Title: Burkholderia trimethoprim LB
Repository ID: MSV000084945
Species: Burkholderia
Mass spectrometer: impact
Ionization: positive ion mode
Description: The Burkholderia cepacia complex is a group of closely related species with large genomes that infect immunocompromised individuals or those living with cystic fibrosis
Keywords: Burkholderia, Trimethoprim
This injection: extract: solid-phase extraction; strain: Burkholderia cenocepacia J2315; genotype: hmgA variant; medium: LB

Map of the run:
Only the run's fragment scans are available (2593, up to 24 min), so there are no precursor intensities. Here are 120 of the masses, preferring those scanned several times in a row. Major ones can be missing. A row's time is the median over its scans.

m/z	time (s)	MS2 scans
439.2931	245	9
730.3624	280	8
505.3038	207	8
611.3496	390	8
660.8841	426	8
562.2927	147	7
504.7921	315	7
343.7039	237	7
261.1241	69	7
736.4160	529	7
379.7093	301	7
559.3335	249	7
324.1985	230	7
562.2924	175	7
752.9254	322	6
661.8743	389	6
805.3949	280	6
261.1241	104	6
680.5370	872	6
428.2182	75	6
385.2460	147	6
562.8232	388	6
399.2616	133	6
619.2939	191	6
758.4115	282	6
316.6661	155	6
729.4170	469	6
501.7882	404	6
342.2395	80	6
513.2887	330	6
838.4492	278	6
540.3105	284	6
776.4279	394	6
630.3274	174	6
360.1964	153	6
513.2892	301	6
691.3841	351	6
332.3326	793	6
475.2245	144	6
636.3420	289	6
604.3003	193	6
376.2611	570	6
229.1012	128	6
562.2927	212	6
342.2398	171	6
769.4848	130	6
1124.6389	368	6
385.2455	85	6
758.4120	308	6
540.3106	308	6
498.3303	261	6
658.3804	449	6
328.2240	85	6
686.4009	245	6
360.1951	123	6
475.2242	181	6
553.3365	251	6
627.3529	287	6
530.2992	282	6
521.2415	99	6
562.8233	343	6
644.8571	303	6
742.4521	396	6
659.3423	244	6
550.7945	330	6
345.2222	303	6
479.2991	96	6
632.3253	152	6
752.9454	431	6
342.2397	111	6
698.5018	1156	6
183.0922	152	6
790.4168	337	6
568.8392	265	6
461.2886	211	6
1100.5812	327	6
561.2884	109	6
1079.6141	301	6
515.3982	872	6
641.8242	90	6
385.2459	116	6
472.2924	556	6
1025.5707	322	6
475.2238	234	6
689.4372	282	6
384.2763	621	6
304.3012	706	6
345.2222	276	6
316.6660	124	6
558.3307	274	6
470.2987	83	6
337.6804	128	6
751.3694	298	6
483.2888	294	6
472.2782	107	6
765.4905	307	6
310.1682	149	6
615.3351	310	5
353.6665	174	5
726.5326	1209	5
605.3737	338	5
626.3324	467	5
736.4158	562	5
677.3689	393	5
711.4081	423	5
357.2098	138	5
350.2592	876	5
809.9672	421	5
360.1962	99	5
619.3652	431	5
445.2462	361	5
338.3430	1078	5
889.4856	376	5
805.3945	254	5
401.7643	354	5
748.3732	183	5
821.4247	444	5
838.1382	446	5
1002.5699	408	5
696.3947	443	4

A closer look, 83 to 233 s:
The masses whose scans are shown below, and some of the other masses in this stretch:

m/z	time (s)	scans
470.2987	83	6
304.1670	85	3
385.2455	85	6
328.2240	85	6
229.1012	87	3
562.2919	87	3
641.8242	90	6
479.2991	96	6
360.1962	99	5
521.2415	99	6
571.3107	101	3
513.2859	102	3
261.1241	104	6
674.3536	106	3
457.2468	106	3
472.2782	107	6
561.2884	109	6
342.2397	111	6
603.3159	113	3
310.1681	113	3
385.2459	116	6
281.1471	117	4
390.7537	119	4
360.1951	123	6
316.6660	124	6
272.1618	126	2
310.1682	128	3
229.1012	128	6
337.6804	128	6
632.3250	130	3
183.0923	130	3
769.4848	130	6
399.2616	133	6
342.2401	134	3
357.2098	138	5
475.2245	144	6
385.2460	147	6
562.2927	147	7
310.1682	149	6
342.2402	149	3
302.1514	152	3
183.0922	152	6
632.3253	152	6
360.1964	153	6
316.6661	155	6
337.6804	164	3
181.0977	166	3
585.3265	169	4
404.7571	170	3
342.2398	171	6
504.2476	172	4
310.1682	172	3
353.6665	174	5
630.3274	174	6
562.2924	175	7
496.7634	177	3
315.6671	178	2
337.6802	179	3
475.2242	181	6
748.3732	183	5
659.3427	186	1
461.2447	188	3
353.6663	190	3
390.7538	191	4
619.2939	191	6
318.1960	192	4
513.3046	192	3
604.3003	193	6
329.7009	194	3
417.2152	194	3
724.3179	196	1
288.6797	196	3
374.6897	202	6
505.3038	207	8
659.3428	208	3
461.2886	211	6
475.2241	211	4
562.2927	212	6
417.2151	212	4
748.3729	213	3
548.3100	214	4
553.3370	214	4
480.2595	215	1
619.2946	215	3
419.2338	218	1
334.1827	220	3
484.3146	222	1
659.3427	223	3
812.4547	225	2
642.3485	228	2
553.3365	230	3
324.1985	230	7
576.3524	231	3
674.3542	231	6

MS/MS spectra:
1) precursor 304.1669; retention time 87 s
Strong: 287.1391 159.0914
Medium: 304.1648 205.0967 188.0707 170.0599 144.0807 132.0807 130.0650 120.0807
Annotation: Likely formula C16H21N3O3 ([M+H]+, ion C16H22N3O3+). Likely class: Carboxylic acids and derivatives.
Peaks:
- 304.1648 C16H22N3O3+ (precursor)
- 287.1391 C16H19N2O3+ (loss of NH3)
- 205.0967 C11H13N2O2+ (loss of C5H9NO)
- 188.0707 C11H10NO2+
- 170.0599 C11H8NO+
- 159.0914 C10H11N2+
- 144.0807 C10H10N+
- 132.0807 C9H10N+
- 130.0650 C9H8N+
- 120.0807 C8H10N+
Ranked candidates for C16H21N3O3 [M+H]+:
- tryptophylvaline, CC(C)C(NC(=O)C(N)Cc1c[nH]c2ccccc12)C(=O)O 0.52
- not listed 0.48

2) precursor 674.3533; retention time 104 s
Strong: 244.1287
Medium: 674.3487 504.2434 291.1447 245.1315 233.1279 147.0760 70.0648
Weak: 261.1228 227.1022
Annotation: Likely formula C32H47N7O9 ([M+H]+, ion C32H48N7O9+). Likely class: Carboxylic acids and derivatives.
Peaks:
- 674.3487 C32H48N7O9+ (precursor)
- 504.2434 C24H34N5O7+
- 261.1228 C14H17N2O3+
- 244.1287 C10H18N3O4+
- 233.1279 C13H17N2O2+
- 227.1022 C10H15N2O4+
- 147.0760 C5H11N2O3+
- 70.0648 C4H8N+
Ranked candidates for C32H47N7O9 [M+H]+:
- CC(N)C(=O)NC(C(=O)N1CCCC1C(=O)NC(Cc1ccc(O)cc1)C(=O)N1CCCC1C(=O)NC(CCC(N)=O)C(=O)O)C(C)C 0.49
- not listed 0.51

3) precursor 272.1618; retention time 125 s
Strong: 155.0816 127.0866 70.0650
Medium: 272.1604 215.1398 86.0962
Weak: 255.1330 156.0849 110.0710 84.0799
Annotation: Composition C12H22N3O4+; not identified further. Likely class: Polypeptides.
Peaks:
- 272.1604 C12H22N3O4+ (precursor)
- 255.1330 C12H19N2O4+ (loss of NH3)
- 215.1398 C10H19N2O3+ (loss of C2H3NO)
- 155.0816 C7H11N2O2+
- 127.0866 C6H11N2O+
- 110.0710 C5H8N3+
- 86.0962 C5H12N+
- 84.0799 C5H10N+
- 70.0650 C4H8N+

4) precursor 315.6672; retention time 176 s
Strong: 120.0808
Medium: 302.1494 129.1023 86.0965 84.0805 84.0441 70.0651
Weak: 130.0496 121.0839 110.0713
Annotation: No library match. No formula scored well. Low-mass fragments fit 110.0713 C5H8N3+, 86.0965 C5H12N+, 84.0805 C5H10N+, 84.0441 C4H6NO+, 70.0651 C4H8N+. Possible markers: 84.0805 (lysine or pipecolate immonium), 70.0651 (proline immonium).

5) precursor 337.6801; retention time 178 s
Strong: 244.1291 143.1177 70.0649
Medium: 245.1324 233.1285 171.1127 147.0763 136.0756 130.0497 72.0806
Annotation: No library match. No formula scored well. Low-mass fragments fit 136.0756 C8H10NO+, 130.0497 C5H8NO3+, 72.0806 C4H10N+, 70.0649 C4H8N+. Possible markers: 70.0649 (proline immonium).

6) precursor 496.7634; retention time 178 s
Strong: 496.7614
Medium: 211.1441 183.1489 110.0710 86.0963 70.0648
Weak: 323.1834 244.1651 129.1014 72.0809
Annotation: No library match. No formula scored well. Low-mass fragments fit 110.0710 C5H8N3+, 86.0963 C5H12N+, 72.0809 C4H10N+, 70.0648 C4H8N+. Possible markers: 110.0710 (histidine immonium), 86.0963 (leucine or isoleucine immonium), 70.0648 (proline immonium).

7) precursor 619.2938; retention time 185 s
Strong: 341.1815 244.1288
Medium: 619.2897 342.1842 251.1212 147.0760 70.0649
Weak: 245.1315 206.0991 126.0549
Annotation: Likely formula C29H42N6O7S ([M+H]+, ion C29H43N6O7S+). Likely class: Polypeptides.
Peaks:
- 619.2897 C29H43N6O7S+ (precursor)
- 341.1815 C15H25N4O5+
- 251.1212 C13H19N2OS+
- 244.1288 C10H18N3O4+
- 206.0991 C12H16NS+
- 147.0760 C5H11N2O3+
- 126.0549 C6H8NO2+
- 70.0649 C4H8N+
Ranked candidates for C29H42N6O7S [M+H]+:
- CSCCC(N)C(=O)NC(Cc1ccccc1)C(=O)N1CCCC1C(=O)N1CCCC1C(=O)NC(CCC(N)=O)C(=O)O (in silico) 0.22
- not listed 0.78

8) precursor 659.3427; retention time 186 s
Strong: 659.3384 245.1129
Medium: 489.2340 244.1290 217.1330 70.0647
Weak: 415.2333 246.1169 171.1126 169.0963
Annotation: Tentatively CC(NC(=O)C(N)C(C)C)C(=O)N1CCCC1C(=O)NC(Cc1ccccc1)C(=O)N1CCCC1C(=O)NC(CCC(=O)O)C(=O)O or a related isomer (C32H46N6O9, [M+H]+). Likely class: Carboxylic acids and derivatives.
Peaks:
- 659.3384 C32H47N6O9+ (precursor)
- 489.2340 C24H33N4O7+
- 245.1129 C10H17N2O5+
- 244.1290 C10H18N3O4+
- 217.1330 C13H17N2O+
- 171.1126 C8H15N2O2+
- 169.0963 C8H13N2O2+
- 70.0647 C4H8N+
Ranked candidates for C32H46N6O9 [M+H]+:
- CC(NC(=O)C(N)C(C)C)C(=O)N1CCCC1C(=O)NC(Cc1ccccc1)C(=O)N1CCCC1C(=O)NC(CCC(=O)O)C(=O)O 0.39
- not listed 0.61

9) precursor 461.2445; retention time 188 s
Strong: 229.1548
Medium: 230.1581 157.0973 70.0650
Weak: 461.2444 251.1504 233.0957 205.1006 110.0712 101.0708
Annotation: Composition C20H37N4O6S+; not identified further. Likely class: Carboxylic acids and derivatives.
Peaks:
- 461.2444 C20H37N4O6S+ (precursor)
- 251.1504 C12H19N4O2+
- 229.1548 C11H21N2O3+
- 157.0973 C7H13N2O2+
- 110.0712 C5H8N3+
- 70.0650 C4H8N+

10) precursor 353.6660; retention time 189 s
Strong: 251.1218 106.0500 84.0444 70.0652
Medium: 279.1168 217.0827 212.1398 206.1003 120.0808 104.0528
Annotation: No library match. No formula scored well. Low-mass fragments fit 120.0808 C8H10N+, 106.0500 C3H8NO3+, 84.0444 C4H6NO+, 70.0652 C4H8N+. Possible markers: 120.0808 (phenylalanine immonium), 84.0444 (glutamate or glutamine fragment), 70.0652 (proline immonium).

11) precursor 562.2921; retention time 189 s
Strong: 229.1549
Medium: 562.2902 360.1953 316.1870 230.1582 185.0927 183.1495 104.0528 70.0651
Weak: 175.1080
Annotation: Likely formula C24H43N5O8S ([M+H]+, ion C24H44N5O8S+).
Peaks:
- 562.2902 C24H44N5O8S+ (precursor)
- 360.1953 C16H30N3O4S+
- 316.1870 C14H26N3O5+
- 229.1549 C11H21N2O3+
- 185.0927 C8H13N2O3+
- 183.1495 C10H19N2O+
- 175.1080 C7H15N2O3+
- 104.0528 C4H10NS+
- 70.0651 C4H8N+

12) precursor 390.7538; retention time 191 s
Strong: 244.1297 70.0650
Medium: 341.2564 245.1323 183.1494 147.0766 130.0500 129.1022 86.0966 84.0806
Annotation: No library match. No formula scored well. Low-mass fragments fit 147.0766 C5H11N2O3+, 130.0500 C5H8NO3+, 129.1022 C6H13N2O+, 86.0966 C5H12N+, 84.0806 C5H10N+, 70.0650 C4H8N+. Possible markers: 84.0806 (lysine or pipecolate immonium), 70.0650 (proline immonium).

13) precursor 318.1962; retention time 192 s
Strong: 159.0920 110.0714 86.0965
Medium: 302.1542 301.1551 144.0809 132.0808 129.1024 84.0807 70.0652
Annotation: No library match. No formula scored well. Low-mass fragments fit 159.0920 C10H11N2+, 144.0809 C10H10N+, 132.0808 C9H10N+, 129.1024 C6H13N2O+, 110.0714 C5H8N3+, 86.0965 C5H12N+, 84.0807 C5H10N+, 70.0652 C4H8N+. Possible markers: 159.0920 (tryptophan immonium), 110.0714 (histidine immonium), 86.0965 (leucine or isoleucine immonium).

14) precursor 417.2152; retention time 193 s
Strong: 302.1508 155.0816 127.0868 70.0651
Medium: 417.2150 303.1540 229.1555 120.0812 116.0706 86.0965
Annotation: Likely formula C21H28N4O5 ([M+H]+, ion C21H29N4O5+).
Peaks:
- 417.2150 C21H29N4O5+ (precursor)
- 229.1555 C11H21N2O3+
- 155.0816 C7H11N2O2+
- 127.0868 C6H11N2O+
- 120.0812 C8H10N+
- 116.0706 C5H10NO2+
- 86.0965 C5H12N+
- 70.0651 C4H8N+
Ranked candidates for C21H28N4O5 [M+H]+:
- NCC(=O)N1CCCC1C(=O)NC(Cc1ccccc1)C(=O)N1CCCC1C(=O)O (in silico) 0.19
- not listed 0.81

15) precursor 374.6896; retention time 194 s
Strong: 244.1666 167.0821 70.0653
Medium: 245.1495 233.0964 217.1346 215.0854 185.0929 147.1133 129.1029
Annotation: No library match. No formula scored well. Low-mass fragments fit 147.1133 C6H15N2O2+, 70.0653 C4H8N+. Possible markers: 70.0653 (proline immonium).

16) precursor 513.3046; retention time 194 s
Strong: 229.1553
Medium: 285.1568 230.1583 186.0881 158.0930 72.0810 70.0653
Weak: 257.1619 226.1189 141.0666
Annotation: Likely formula C23H40N6O7 ([M+H]+, ion C23H41N6O7+).
Peaks:
- 285.1568 C14H23NO5+•
- 229.1553 C11H21N2O3+
- 226.1189 C10H16N3O3+
- 186.0881 C7H12N3O3+
- 158.0930 C6H12N3O2+
- 141.0666 C6H9N2O2+
- 72.0810 C4H10N+
- 70.0653 C4H8N+
Ranked candidates for C23H40N6O7 [M+H]+:
- CCC(C)C(NC(=O)C1CCCN1C(=O)C(NC(=O)C(C)NC(=O)C(N)CC(N)=O)C(C)C)C(=O)O (in silico) 0.10
- CC(C)CC(NC(=O)C1CCCN1C(=O)C(NC(=O)C(C)NC(=O)C(N)CC(N)=O)C(C)C)C(=O)O (in silico) 0.04
- not listed 0.86

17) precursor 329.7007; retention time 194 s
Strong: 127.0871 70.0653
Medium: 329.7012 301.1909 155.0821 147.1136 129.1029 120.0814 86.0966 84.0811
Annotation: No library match. No formula scored well. Low-mass fragments fit 127.0871 C6H11N2O+, 120.0814 C8H10N+, 86.0966 C5H12N+, 84.0811 C5H10N+, 70.0653 C4H8N+. Possible markers: 120.0814 (phenylalanine immonium), 86.0966 (leucine or isoleucine immonium), 84.0811 (lysine or pipecolate immonium).

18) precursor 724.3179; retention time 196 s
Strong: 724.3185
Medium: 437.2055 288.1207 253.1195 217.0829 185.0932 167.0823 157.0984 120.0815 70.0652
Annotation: Likely formula C31H45N7O13 ([M+H]+, ion C31H46N7O13+). Likely class: Polypeptides.
Peaks:
- 724.3185 C31H46N7O13+ (precursor)
- 288.1207 C12H14N7O2+
- 253.1195 C13H13N6+
- 217.0829 C9H9N6O+
- 167.0823 C8H11N2O2+
- 120.0815 C8H10N+
- 70.0652 C4H8N+
Ranked candidates for C31H45N7O13 [M+H]+:
- CC(NC(=O)C(CC(=O)O)NC(=O)C(N)C(C)O)C(=O)N1CCCC1C(=O)NC(CO)C(=O)NC(Cc1ccccc1)C(=O)NC(CO)C(=O)O (in silico) 0.20
- not listed 0.80

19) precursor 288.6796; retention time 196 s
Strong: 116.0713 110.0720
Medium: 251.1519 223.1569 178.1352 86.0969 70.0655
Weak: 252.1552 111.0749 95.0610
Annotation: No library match. No formula scored well. Low-mass fragments fit 86.0969 C5H12N+, 70.0655 C4H8N+. Possible markers: 86.0969 (leucine or isoleucine immonium), 70.0655 (proline immonium).

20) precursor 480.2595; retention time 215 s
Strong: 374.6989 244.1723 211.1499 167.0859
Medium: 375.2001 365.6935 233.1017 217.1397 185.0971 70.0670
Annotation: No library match. No formula scored well. Low-mass fragments fit 167.0859 C13H11+.

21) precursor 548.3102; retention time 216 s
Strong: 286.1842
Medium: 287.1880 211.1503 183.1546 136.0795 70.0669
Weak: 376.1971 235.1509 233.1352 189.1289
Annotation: Composition C27H42N5O7+; not identified further. This scan alone may not settle the call. Much of the strong signal is not assigned to this ion.

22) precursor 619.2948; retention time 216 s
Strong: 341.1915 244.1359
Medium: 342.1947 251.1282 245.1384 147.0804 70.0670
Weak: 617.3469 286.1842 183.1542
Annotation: Likely formula C29H42N6O7S ([M+H]+, ion C29H43N6O7S+). This scan alone may not settle the call.
Peaks:
- 286.1842 C15H28NO2S+
- 244.1359 C12H22NO2S+
- 147.0804 C10H11O+
Ranked candidates for C29H42N6O7S [M+H]+:
- CSCCC(N)C(=O)NC(Cc1ccccc1)C(=O)N1CCCC1C(=O)N1CCCC1C(=O)NC(CCC(N)=O)C(=O)O (in silico) 0.11
- not listed 0.89

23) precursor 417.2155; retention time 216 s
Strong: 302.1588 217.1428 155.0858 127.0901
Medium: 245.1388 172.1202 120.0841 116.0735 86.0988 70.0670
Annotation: Likely formula C21H28N4O5 ([M+H]+, ion C21H29N4O5+).
Peaks:
- 302.1588 C12H22N4O5+•
- 217.1428 C11H21O4+
- 155.0858 C12H11+
Ranked candidates for C21H28N4O5 [M+H]+:
- NCC(=O)N1CCCC1C(=O)NC(Cc1ccccc1)C(=O)N1CCCC1C(=O)O (in silico) 0.12
- O=C(CNC(=O)C1CCCN1)NC(Cc1ccccc1)C(=O)N1CCCC1C(=O)O (in silico) 0.03
- not listed 0.85

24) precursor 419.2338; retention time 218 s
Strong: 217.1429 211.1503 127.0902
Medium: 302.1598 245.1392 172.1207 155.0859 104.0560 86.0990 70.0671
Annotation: Tentative composition C18H35N4O5S+. This scan alone may not settle the call.

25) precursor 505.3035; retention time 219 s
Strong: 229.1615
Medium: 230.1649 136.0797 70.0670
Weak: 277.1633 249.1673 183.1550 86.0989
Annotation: Composition C26H41N4O6+; not identified further. This scan alone may not settle the call. Much of the strong signal is not assigned to this ion.

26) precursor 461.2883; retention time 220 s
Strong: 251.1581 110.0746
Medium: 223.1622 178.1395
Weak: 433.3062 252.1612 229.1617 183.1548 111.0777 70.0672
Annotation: Tentative composition C23H37N6O4+. This ion alone may not settle the call.

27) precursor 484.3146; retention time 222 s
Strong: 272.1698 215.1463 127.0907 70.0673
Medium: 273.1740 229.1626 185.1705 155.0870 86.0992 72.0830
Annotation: Composition C23H42N5O6+; not identified further. This scan alone may not settle the call. Much of the strong signal is not assigned to this ion.

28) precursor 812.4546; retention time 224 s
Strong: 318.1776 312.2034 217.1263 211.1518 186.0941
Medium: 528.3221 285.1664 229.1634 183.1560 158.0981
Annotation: Tentative composition C36H62N9O12+. This scan alone may not settle the call.
Peaks:
- 312.2034 C14H26N5O3+

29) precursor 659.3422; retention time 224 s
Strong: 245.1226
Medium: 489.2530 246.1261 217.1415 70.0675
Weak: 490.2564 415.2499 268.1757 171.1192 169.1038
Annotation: Composition C32H47N6O9+; not identified further. This scan alone may not settle the call.

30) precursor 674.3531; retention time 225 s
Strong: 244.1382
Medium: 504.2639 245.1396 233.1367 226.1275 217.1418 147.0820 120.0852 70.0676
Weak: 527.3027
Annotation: Composition C32H48N7O9+; not identified further. This scan alone may not settle the call.

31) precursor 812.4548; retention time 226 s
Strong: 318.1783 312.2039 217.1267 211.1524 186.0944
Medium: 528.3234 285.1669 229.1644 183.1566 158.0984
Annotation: Tentative composition C36H62N9O12+. This scan alone may not settle the call.
Peaks:
- 312.2039 C14H26N5O3+
- 285.1669 C11H21N6O3+

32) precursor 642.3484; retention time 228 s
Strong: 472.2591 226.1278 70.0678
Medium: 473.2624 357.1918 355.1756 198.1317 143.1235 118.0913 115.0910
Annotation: Composition C28H48N7O10+; not identified further. This scan alone may not settle the call.

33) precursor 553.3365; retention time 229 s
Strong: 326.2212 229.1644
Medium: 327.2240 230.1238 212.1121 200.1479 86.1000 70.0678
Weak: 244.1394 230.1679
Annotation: Composition C26H45N6O7+; not identified further. This scan alone may not settle the call.

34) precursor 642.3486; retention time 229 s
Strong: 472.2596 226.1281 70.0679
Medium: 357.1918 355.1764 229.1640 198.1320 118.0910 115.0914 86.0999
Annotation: Likely formula C28H47N7O10 ([M+H]+, ion C28H48N7O10+). This scan alone may not settle the call.
Peaks:
- 472.2596 C17H38N5O10+
- 355.1764 C21H25NO4+•
- 226.1281 C8H20NO6+

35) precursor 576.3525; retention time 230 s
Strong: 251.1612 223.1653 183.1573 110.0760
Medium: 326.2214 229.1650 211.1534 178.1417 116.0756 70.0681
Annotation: Likely formula C28H45N7O6 ([M+H]+, ion C28H46N7O6+). Likely class: Polypeptides. This scan alone may not settle the call.
Peaks:
- 251.1612 C11H19N6O+
- 229.1650 C10H21N4O2+
- 223.1653 C9H23N2O4+
- 211.1534 C8H17N7+•

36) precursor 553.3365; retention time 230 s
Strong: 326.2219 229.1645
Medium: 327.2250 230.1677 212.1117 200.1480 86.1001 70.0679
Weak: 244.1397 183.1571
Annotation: Composition C26H45N6O7+; not identified further. This scan alone may not settle the call.

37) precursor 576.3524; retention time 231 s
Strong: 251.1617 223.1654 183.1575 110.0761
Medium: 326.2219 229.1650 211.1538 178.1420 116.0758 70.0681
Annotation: Likely formula C28H45N7O6 ([M+H]+, ion C28H46N7O6+). Likely class: Polypeptides. This scan alone may not settle the call.
Peaks:
- 326.2219 C20H28N3O+
- 251.1617 C11H19N6O+
- 229.1650 C10H21N4O2+
- 223.1654 C9H23N2O4+
- 211.1538 C8H17N7+•

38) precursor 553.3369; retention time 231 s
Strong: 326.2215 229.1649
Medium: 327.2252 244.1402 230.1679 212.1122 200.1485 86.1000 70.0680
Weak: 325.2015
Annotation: Tentatively CCC(C)C(NC(=O)C(N)CC(N)=O)C(=O)N1CCCC1C(=O)N1CCCC1C(=O)NC(CC(C)C)C(=O)O or a related isomer (C26H44N6O7, [M+H]+). Likely class: Polypeptides. This scan alone may not settle the call.
Peaks:
- 325.2015 C18H29O5+
- 244.1402 C9H18N5O3+
- 229.1649 C10H21N4O2+
- 212.1122 C7H18NO6+
Ranked candidates for C26H44N6O7 [M+H]+:
- CCC(C)C(NC(=O)C(N)CC(N)=O)C(=O)N1CCCC1C(=O)N1CCCC1C(=O)NC(CC(C)C)C(=O)O 0.28
- CCC(C)C(NC(=O)C1CCCN1C(=O)C1CCCN1C(=O)C(NC(=O)C(N)CC(N)=O)C(C)CC)C(=O)O (in silico) 0.08
- not listed 0.64

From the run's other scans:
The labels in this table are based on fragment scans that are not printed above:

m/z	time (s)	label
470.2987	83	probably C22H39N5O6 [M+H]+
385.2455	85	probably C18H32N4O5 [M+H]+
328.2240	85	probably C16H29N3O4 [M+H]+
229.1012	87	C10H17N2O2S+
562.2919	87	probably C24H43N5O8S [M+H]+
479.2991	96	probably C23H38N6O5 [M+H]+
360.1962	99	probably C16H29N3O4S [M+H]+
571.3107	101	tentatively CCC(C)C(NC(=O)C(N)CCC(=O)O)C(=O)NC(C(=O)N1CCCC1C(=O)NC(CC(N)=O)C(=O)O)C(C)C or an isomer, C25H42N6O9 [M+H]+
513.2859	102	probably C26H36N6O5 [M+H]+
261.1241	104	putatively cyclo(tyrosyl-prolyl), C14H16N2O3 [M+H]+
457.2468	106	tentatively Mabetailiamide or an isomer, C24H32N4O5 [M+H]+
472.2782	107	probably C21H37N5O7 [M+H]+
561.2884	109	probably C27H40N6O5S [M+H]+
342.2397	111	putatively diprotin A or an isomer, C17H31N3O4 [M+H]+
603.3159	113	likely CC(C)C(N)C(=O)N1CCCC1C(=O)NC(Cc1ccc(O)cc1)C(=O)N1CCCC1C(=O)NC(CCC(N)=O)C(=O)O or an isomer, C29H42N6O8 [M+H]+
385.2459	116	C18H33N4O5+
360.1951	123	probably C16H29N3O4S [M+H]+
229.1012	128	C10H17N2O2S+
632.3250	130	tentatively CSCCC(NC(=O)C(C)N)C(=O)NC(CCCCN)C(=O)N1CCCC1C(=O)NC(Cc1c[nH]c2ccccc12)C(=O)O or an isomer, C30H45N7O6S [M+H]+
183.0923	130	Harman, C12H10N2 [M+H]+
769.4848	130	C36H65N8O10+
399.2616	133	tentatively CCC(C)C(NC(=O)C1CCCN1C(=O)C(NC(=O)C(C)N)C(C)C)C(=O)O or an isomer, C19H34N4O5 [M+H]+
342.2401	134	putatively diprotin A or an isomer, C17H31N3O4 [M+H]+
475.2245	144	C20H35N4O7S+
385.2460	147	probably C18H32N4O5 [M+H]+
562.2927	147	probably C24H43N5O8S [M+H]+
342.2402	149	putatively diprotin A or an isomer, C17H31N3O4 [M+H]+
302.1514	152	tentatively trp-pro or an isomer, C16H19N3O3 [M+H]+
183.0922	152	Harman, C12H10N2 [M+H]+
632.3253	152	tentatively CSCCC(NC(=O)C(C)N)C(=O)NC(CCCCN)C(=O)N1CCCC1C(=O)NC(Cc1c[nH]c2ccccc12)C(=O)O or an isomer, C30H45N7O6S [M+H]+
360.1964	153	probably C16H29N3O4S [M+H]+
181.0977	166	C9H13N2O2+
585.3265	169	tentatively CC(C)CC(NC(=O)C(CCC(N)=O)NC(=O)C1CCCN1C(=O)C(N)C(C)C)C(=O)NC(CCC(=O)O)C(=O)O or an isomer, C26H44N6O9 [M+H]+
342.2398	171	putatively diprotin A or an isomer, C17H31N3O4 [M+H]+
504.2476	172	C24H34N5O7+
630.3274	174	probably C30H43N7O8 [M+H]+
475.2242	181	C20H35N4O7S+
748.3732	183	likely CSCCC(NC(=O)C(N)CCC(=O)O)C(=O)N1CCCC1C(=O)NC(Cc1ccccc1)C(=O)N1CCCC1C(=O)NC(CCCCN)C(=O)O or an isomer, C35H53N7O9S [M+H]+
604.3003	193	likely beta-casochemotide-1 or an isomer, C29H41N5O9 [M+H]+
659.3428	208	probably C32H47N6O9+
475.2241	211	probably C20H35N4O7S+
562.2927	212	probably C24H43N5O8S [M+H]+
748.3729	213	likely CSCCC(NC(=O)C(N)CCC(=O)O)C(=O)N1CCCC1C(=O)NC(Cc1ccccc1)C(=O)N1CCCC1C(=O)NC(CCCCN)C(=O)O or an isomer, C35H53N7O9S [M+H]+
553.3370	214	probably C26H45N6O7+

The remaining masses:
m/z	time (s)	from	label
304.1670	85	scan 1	probably C16H21N3O3 [M+H]+
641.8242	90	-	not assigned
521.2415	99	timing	probably [2M+H]+ of the molecule that gives 261.1241 (putatively cyclo(tyrosyl-prolyl))
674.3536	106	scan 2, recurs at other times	probably C32H47N7O9 [M+H]+ (perhaps background, or a peak's tail)
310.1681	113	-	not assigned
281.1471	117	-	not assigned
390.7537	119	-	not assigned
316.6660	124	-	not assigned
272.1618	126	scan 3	C12H22N3O4+
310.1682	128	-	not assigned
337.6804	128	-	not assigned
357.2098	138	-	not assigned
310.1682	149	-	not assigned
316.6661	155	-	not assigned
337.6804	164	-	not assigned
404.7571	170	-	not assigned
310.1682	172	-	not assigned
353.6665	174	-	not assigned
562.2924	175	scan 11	probably C24H43N5O8S [M+H]+
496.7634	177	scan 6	not assigned
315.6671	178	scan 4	not assigned
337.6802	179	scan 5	not assigned
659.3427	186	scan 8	tentatively CC(NC(=O)C(N)C(C)C)C(=O)N1CCCC1C(=O)NC(Cc1ccccc1)C(=O)N1CCCC1C(=O)NC(CCC(=O)O)C(=O)O or an isomer, C32H46N6O9 [M+H]+
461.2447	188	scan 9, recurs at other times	C20H37N4O6S+ (perhaps background, or a peak's tail)
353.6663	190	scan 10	not assigned
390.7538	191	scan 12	not assigned
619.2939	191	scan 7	probably C29H42N6O7S [M+H]+
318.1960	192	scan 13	not assigned
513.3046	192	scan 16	probably C23H40N6O7 [M+H]+
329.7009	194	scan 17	not assigned
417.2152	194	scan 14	probably C21H28N4O5 [M+H]+
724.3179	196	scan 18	probably C31H45N7O13 [M+H]+
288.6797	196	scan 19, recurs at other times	not assigned (perhaps background, or a peak's tail)
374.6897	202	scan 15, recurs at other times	not assigned (perhaps background, or a peak's tail)
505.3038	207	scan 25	probably C26H41N4O6+ (the spectrum may be mixed)
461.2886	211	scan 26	tentatively C23H37N6O4+
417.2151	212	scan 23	probably C21H28N4O5 [M+H]+
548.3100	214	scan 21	probably C27H42N5O7+ (the spectrum may be mixed)
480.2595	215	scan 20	not assigned
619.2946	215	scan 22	probably C29H42N6O7S [M+H]+
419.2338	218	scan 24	tentatively C18H35N4O5S+
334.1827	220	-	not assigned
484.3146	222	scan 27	probably C23H42N5O6+ (the spectrum may be mixed)
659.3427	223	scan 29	probably C32H47N6O9+
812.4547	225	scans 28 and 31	tentatively C36H62N9O12+
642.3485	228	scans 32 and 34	probably C28H47N7O10 [M+H]+
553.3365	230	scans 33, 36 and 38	tentatively CCC(C)C(NC(=O)C(N)CC(N)=O)C(=O)N1CCCC1C(=O)N1CCCC1C(=O)NC(CC(C)C)C(=O)O or an isomer, C26H44N6O7 [M+H]+
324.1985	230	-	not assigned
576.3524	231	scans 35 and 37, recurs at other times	probably C28H45N7O6 [M+H]+ (perhaps background, or a peak's tail)
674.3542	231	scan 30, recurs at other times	probably C32H48N7O9+ (perhaps background, or a peak's tail)

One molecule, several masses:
- At 104 s, 2 masses probably come from one molecule, putatively cyclo(tyrosyl-prolyl) (C14H16N2O3): 261.1241 [M+H]+ and 521.2415 [2M+H]+.